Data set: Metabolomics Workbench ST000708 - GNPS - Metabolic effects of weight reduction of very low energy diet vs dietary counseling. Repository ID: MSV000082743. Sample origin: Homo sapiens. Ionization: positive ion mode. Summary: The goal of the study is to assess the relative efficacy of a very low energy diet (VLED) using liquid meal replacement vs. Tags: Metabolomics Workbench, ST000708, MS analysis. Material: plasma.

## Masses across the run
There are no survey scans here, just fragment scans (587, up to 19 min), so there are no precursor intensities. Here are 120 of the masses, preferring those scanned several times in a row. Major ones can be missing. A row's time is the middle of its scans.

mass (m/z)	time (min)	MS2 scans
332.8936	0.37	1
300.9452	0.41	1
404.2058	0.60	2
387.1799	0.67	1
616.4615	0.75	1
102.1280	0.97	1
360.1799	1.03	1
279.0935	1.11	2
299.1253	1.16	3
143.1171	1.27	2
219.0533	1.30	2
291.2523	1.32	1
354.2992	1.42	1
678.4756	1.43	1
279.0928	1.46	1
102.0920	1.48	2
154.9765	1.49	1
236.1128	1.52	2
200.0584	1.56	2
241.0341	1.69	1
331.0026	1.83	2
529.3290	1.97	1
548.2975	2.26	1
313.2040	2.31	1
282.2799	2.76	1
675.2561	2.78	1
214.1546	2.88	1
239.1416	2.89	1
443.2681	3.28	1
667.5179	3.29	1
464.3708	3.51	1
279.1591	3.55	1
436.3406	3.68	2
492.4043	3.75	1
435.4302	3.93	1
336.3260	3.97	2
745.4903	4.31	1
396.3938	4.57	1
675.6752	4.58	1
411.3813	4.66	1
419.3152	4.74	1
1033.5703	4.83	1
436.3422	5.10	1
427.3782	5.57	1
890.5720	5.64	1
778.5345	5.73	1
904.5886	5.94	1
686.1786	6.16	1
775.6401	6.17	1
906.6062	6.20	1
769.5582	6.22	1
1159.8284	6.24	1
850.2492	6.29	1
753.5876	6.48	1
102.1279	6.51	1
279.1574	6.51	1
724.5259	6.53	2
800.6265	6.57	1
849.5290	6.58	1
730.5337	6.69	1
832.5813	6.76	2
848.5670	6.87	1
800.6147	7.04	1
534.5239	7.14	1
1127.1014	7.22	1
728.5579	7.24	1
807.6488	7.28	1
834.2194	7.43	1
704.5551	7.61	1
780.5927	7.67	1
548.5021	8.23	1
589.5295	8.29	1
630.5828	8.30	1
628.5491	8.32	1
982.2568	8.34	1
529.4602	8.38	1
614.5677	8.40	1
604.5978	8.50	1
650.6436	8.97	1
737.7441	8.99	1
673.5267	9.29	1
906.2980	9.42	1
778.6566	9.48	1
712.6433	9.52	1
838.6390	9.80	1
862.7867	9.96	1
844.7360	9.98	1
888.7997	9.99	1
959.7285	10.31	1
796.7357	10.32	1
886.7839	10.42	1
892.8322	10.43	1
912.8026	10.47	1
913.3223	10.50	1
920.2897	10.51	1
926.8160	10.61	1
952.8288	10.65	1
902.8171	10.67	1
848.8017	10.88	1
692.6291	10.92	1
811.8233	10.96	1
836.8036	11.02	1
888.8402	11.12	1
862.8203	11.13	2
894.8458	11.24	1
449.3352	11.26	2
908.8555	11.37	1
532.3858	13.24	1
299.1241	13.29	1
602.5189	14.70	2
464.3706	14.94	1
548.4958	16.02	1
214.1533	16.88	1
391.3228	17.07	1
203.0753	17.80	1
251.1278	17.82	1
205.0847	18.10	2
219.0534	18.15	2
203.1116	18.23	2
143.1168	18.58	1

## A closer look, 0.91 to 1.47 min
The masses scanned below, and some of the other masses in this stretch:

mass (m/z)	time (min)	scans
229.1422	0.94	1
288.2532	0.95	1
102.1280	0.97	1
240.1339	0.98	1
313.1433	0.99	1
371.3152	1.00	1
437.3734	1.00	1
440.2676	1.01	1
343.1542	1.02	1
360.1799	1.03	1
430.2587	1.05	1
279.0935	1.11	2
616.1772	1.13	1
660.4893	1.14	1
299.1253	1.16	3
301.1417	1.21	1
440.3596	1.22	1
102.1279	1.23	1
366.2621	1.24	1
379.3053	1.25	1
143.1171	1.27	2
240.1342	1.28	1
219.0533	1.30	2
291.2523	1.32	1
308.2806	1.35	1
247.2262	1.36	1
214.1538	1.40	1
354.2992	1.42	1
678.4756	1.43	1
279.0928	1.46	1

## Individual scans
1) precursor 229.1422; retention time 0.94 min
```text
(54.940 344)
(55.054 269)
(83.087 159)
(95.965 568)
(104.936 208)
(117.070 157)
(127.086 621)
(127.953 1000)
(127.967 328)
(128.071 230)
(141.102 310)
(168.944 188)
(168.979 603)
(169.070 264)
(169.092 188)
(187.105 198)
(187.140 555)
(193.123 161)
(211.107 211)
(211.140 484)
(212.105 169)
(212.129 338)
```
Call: Neutral losses: 2 H2O to 193.123. Fragments with one fitting formula: 55.054 C4H7+. No formula scored well. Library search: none.

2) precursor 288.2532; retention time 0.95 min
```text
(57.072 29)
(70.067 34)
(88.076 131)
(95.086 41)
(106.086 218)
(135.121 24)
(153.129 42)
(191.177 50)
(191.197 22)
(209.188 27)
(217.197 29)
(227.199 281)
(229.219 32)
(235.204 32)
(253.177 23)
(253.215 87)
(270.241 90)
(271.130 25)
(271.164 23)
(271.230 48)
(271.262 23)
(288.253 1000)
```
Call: [M+H]+ of C16H33NO3; a weak lead is Lauryl diethanolamide, CCCCCCCCCCCC(=O)N(CCO)CCO or something close to it. A better scan would help confirm this. Confidence 0.54.
Assigned peaks: 288.253 precursor; 253.215 C16H29O2+ (H2O + NH3 lost); 235.204 C16H27O+ (2 H2O + NH3 lost); 227.199 C14H27O2+ (C2H7NO lost); 106.086 C4H12NO2+ (C12H22O lost); 95.086 C7H11+; 88.076 C4H10NO+

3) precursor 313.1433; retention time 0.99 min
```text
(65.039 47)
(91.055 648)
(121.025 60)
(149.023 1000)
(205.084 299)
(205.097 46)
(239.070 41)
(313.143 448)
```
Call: Likely Benzyl butyl phthalate, CCCCOC(=O)c1ccccc1C(=O)OCc1ccccc1 or a close isomer (C19H20O4, [M+H]+). Confidence 0.81. Likely class: Benzene and substituted derivatives.
Ranked candidates for C19H20O4 [M+H]+: Benzyl butyl phthalate, CCCCOC(=O)c1ccccc1C(=O)OCc1ccccc1 (45%); not listed (55%)
Assigned peaks: 313.143 precursor; 239.070 C15H11O3+ (C4H10O lost); 149.023 C8H5O3+ (C11H16O lost); 91.055 C7H7+; 65.039 C5H5+

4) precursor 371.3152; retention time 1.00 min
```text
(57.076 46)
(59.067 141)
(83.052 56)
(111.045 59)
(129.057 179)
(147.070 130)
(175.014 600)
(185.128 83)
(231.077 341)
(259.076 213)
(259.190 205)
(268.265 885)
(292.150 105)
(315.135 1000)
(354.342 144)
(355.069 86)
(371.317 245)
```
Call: The ion is C22H43O4+. A better scan would help confirm this. Some main peaks are unassigned, so the spectrum may be mixed.

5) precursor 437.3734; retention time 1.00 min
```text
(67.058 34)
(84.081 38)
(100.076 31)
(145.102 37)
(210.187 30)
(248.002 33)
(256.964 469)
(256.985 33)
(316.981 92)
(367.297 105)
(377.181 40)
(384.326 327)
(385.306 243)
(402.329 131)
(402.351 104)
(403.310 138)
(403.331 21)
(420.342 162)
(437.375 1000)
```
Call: Fragments with one fitting formula: 145.102 C11H13+, 84.081 C5H10N+. No formula scored well. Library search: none.

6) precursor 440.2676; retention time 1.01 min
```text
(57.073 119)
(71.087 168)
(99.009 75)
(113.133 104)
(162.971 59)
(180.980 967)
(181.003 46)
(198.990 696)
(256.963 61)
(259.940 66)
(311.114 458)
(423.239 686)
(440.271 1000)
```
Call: Likely Docusate, CCCCC(CC)COC(=O)CC(C(=O)OCC(CC)CCCC)S(=O)(=O)O (C20H38O7S, [M+NH4]+). Confidence 0.77. Likely class: Fatty Acyls.
Ranked candidates for C20H38O7S [M+NH4]+: Docusate, CCCCC(CC)COC(=O)CC(C(=O)OCC(CC)CCCC)S(=O)(=O)O (77%); 1,4-dioctoxy-1,4-dioxobutane-2-sulfonic acid, CCCCCCCCOC(=O)CC(C(=O)OCCCCCCCC)S(=O)(=O)O (4%); not listed (19%)
Assigned peaks: 440.271 precursor; 423.239 C20H39O7S+ (NH3 lost); 311.114 C12H23O7S+ (C8H19N lost); 198.990 C4H7O7S+; 180.980 C4H5O6S+; 113.133 C8H17+ (piece *CC(CC)CCCC); 71.087 C5H11+

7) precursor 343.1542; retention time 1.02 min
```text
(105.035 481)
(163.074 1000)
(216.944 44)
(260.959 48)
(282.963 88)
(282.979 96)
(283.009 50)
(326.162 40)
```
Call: [M+H]+ of C20H22O5; best candidate, uncertain: Di(propylene glycol) dibenzoate, CC(COCC(C)OC(=O)c1ccccc1)OC(=O)c1ccccc1. A better scan would help confirm this. Confidence 0.66.
Ranked candidates for C20H22O5 [M+H]+: Di(propylene glycol) dibenzoate, CC(COCC(C)OC(=O)c1ccccc1)OC(=O)c1ccccc1 (66%); 3-(3-benzoyloxypropoxy)propyl benzoate, O=C(OCCCOCCCOC(=O)c1ccccc1)c1ccccc1 (9%); 2-(2-benzoyloxypropoxy)propyl benzoate, CC(COC(=O)c1ccccc1)OCC(C)OC(=O)c1ccccc1 (7%); not listed (18%)
Assigned peaks: 163.074 C10H11O2+ (C10H12O3 lost)

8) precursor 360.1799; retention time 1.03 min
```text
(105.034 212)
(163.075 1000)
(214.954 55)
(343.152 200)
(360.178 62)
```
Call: Elutes with scan 7, and together they fit one molecule, C20H22O5, as [M+H]+ there and [M+NH4]+ here. [M+NH4]+ of C20H22O5; a weak lead is Di(propylene glycol) dibenzoate, CC(COCC(C)OC(=O)c1ccccc1)OC(=O)c1ccccc1 or something close to it. Confidence 0.58.
Ranked candidates for C20H22O5 [M+NH4]+: Di(propylene glycol) dibenzoate, CC(COCC(C)OC(=O)c1ccccc1)OC(=O)c1ccccc1 (40%); 3-(3-benzoyloxypropoxy)propyl benzoate, O=C(OCCCOCCCOC(=O)c1ccccc1)c1ccccc1 (8%); 2-(2-benzoyloxypropoxy)propyl benzoate, CC(COC(=O)c1ccccc1)OCC(C)OC(=O)c1ccccc1 (4%); 2-(1-benzoyloxypropan-2-yloxy)propyl benzoate, CC(COC(=O)c1ccccc1)OC(C)COC(=O)c1ccccc1 (3%); not listed (45%)
Assigned peaks: 360.178 precursor; 343.152 C20H23O5+ (NH3 lost); 163.075 C10H11O2+ (C10H15NO3 lost); 105.034 C7H5O+

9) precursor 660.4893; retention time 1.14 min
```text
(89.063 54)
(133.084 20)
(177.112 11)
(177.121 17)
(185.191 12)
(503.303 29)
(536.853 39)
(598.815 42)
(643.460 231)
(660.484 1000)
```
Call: Best ion formula, uncertain: C32H70NO12+. The call may need more than this one scan. Confidence 0.50.
Assigned peaks: 660.484 precursor; 643.460 C32H67O12+ (NH3 lost); 503.303 C22H47O12+ (C10H23N lost); 185.191 C12H25O+; 177.112 C8H17O4+

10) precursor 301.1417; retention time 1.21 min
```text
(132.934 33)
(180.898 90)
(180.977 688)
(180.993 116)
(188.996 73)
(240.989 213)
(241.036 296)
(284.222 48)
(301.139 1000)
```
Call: Best ion formula, uncertain: C16H22NaO4+. Another ion of the same compound would help confirm this. Some main peaks are unassigned, so the spectrum may be mixed.

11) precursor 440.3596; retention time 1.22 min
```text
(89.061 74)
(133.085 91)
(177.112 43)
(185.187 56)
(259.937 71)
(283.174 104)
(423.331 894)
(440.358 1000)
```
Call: [M+NH4]+ of C22H46O7; a weak lead is CCCCCCCCCCOCCOCCOCCOCCOCCOCCO or something close to it. Confidence 0.58. Likely class: Organooxygen compounds.
Assigned peaks: 440.358 precursor; 423.331 C22H47O7+ (NH3 lost); 283.174 C12H27O7+ (C10H23N lost); 177.112 C8H17O4+; 133.085 C6H13O3+

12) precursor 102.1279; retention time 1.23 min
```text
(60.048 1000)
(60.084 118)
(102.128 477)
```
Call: Best ion formula, uncertain: C6H16N+.

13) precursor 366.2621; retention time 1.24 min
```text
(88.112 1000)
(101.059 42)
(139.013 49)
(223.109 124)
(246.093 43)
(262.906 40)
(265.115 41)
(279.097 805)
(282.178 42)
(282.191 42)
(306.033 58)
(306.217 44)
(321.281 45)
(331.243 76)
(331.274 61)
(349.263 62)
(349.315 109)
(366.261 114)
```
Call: Best ion formula, uncertain: C21H36NO4+. A better scan would help confirm this.

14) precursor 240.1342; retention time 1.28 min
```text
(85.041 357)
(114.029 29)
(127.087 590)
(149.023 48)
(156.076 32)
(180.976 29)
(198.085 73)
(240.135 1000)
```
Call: Best ion formula, uncertain: C11H18N3O3+. Confidence 0.59.
Assigned peaks: 240.135 precursor; 156.076 C6H10N3O2+ (C5H8O lost); 127.087 C6H11N2O+ (C5H7NO2 lost); 114.029 C3H4N3O2+ (C8H14O lost); 85.041 C3H5N2O+ (C8H13NO2 lost)

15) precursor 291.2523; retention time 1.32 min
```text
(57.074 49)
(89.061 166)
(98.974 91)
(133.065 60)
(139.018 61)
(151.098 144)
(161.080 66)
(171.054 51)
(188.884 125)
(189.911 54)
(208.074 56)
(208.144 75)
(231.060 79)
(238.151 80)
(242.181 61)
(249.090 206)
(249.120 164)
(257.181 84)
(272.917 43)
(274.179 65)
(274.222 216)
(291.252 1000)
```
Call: Best ion formula, uncertain: C16H35O4+. A better scan would help confirm this.

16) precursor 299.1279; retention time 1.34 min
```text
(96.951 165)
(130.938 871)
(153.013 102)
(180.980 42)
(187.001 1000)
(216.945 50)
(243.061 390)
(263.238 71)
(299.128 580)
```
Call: Ion C12H28O2PS2+, likely [M+H]+ of C12H27O2PS2; structure open. A better scan would help confirm this. Confidence 0.73.
Ranked candidates for C12H27O2PS2 [M+H]+: 1-bis(butylsulfanyl)phosphoryloxybutane, CCCCOP(=O)(SCCCC)SCCCC (12%); CC(C)COP(=O)(SCC(C)C)SCC(C)C (9%); not listed (79%)
Assigned peaks: 299.128 precursor; 187.001 C4H12O2PS2+ (C8H16 lost); 153.013 C4H10O2PS+ (C8H18S lost); 130.938 H4O2PS2+ (C12H24 lost); 96.951 H2O2PS+

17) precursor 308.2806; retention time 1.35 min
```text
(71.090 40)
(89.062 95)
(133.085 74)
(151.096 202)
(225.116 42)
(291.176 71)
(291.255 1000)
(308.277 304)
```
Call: Neutral losses: NH3 to 291.255. No formula scored well. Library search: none.

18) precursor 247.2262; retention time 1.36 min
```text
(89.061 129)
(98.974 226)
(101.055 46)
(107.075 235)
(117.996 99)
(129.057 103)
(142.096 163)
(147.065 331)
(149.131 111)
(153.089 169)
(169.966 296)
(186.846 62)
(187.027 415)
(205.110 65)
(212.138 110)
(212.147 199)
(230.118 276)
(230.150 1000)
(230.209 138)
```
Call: Best ion formula, uncertain: C14H31O3+. A better scan would help confirm this. Some main peaks are unassigned, so the spectrum may be mixed.

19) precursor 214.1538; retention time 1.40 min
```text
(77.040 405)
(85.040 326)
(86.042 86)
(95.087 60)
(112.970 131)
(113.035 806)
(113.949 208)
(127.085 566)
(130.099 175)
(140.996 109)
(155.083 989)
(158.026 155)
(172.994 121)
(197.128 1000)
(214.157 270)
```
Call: Best ion formula, uncertain: C10H20N3O2+. The call may need more than this one scan.

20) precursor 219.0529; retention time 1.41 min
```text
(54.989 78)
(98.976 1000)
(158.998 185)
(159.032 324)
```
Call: Likely metal adduct ion. Confidence 0.60.

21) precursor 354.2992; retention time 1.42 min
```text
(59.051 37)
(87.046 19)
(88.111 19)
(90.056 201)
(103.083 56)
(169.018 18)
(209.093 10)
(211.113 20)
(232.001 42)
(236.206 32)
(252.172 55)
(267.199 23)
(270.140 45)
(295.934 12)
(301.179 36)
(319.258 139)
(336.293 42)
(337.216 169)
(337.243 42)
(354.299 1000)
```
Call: Best ion formula, uncertain: C21H40NO3+.

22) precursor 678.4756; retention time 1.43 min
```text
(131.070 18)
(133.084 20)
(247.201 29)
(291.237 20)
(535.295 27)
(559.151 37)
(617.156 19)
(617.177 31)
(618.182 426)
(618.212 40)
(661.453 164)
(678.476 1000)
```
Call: Best ion formula, uncertain: C35H68NO11+.

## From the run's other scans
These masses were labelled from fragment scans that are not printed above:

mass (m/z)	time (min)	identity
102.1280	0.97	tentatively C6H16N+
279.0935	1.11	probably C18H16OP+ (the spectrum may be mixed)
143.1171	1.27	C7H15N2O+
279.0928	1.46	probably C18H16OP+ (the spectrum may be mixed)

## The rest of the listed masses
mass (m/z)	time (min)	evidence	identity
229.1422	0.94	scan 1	unknown
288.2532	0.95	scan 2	tentatively Lauryl diethanolamide or an isomer, C16H33NO3 [M+H]+, usually a lab contaminant
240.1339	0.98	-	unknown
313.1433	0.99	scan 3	likely Benzyl butyl phthalate or an isomer, C19H20O4 [M+H]+, usually a lab contaminant
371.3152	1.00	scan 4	probably C22H43O4+ (the spectrum may be mixed)
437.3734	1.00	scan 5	unknown
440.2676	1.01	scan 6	likely Docusate, C20H38O7S [M+NH4]+, usually a lab contaminant
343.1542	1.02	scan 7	tentatively Di(propylene glycol) dibenzoate, C20H22O5 [M+H]+, usually a lab contaminant
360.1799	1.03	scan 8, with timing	probably [M+NH4]+ of the molecule that gives 343.1542 (tentatively Di(propylene glycol) dibenzoate), usually a lab contaminant
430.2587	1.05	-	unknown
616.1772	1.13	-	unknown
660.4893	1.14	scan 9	tentatively C32H70NO12+
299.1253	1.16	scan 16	probably C12H27O2PS2 [M+H]+
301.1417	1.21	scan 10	tentatively C16H22NaO4+ (the spectrum may be mixed)
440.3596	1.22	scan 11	tentatively CCCCCCCCCCOCCOCCOCCOCCOCCOCCO or an isomer, C22H46O7 [M+NH4]+, usually a lab contaminant
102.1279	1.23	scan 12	tentatively C6H16N+
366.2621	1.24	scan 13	tentatively C21H36NO4+
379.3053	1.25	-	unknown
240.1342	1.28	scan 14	tentatively C11H18N3O3+
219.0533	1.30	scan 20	probably a metal adduct ion
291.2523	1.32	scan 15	tentatively C16H35O4+
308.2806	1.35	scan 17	unknown
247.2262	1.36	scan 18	tentatively C14H31O3+ (the spectrum may be mixed)
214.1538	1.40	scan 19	tentatively C10H20N3O2+
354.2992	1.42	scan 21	tentatively C21H40NO3+
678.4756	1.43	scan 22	tentatively C35H68NO11+

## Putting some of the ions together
- At 1.02 min, 2 masses probably come from one molecule, tentatively Di(propylene glycol) dibenzoate (C20H22O5), usually a lab contaminant: 343.1542 [M+H]+ and 360.1799 [M+NH4]+.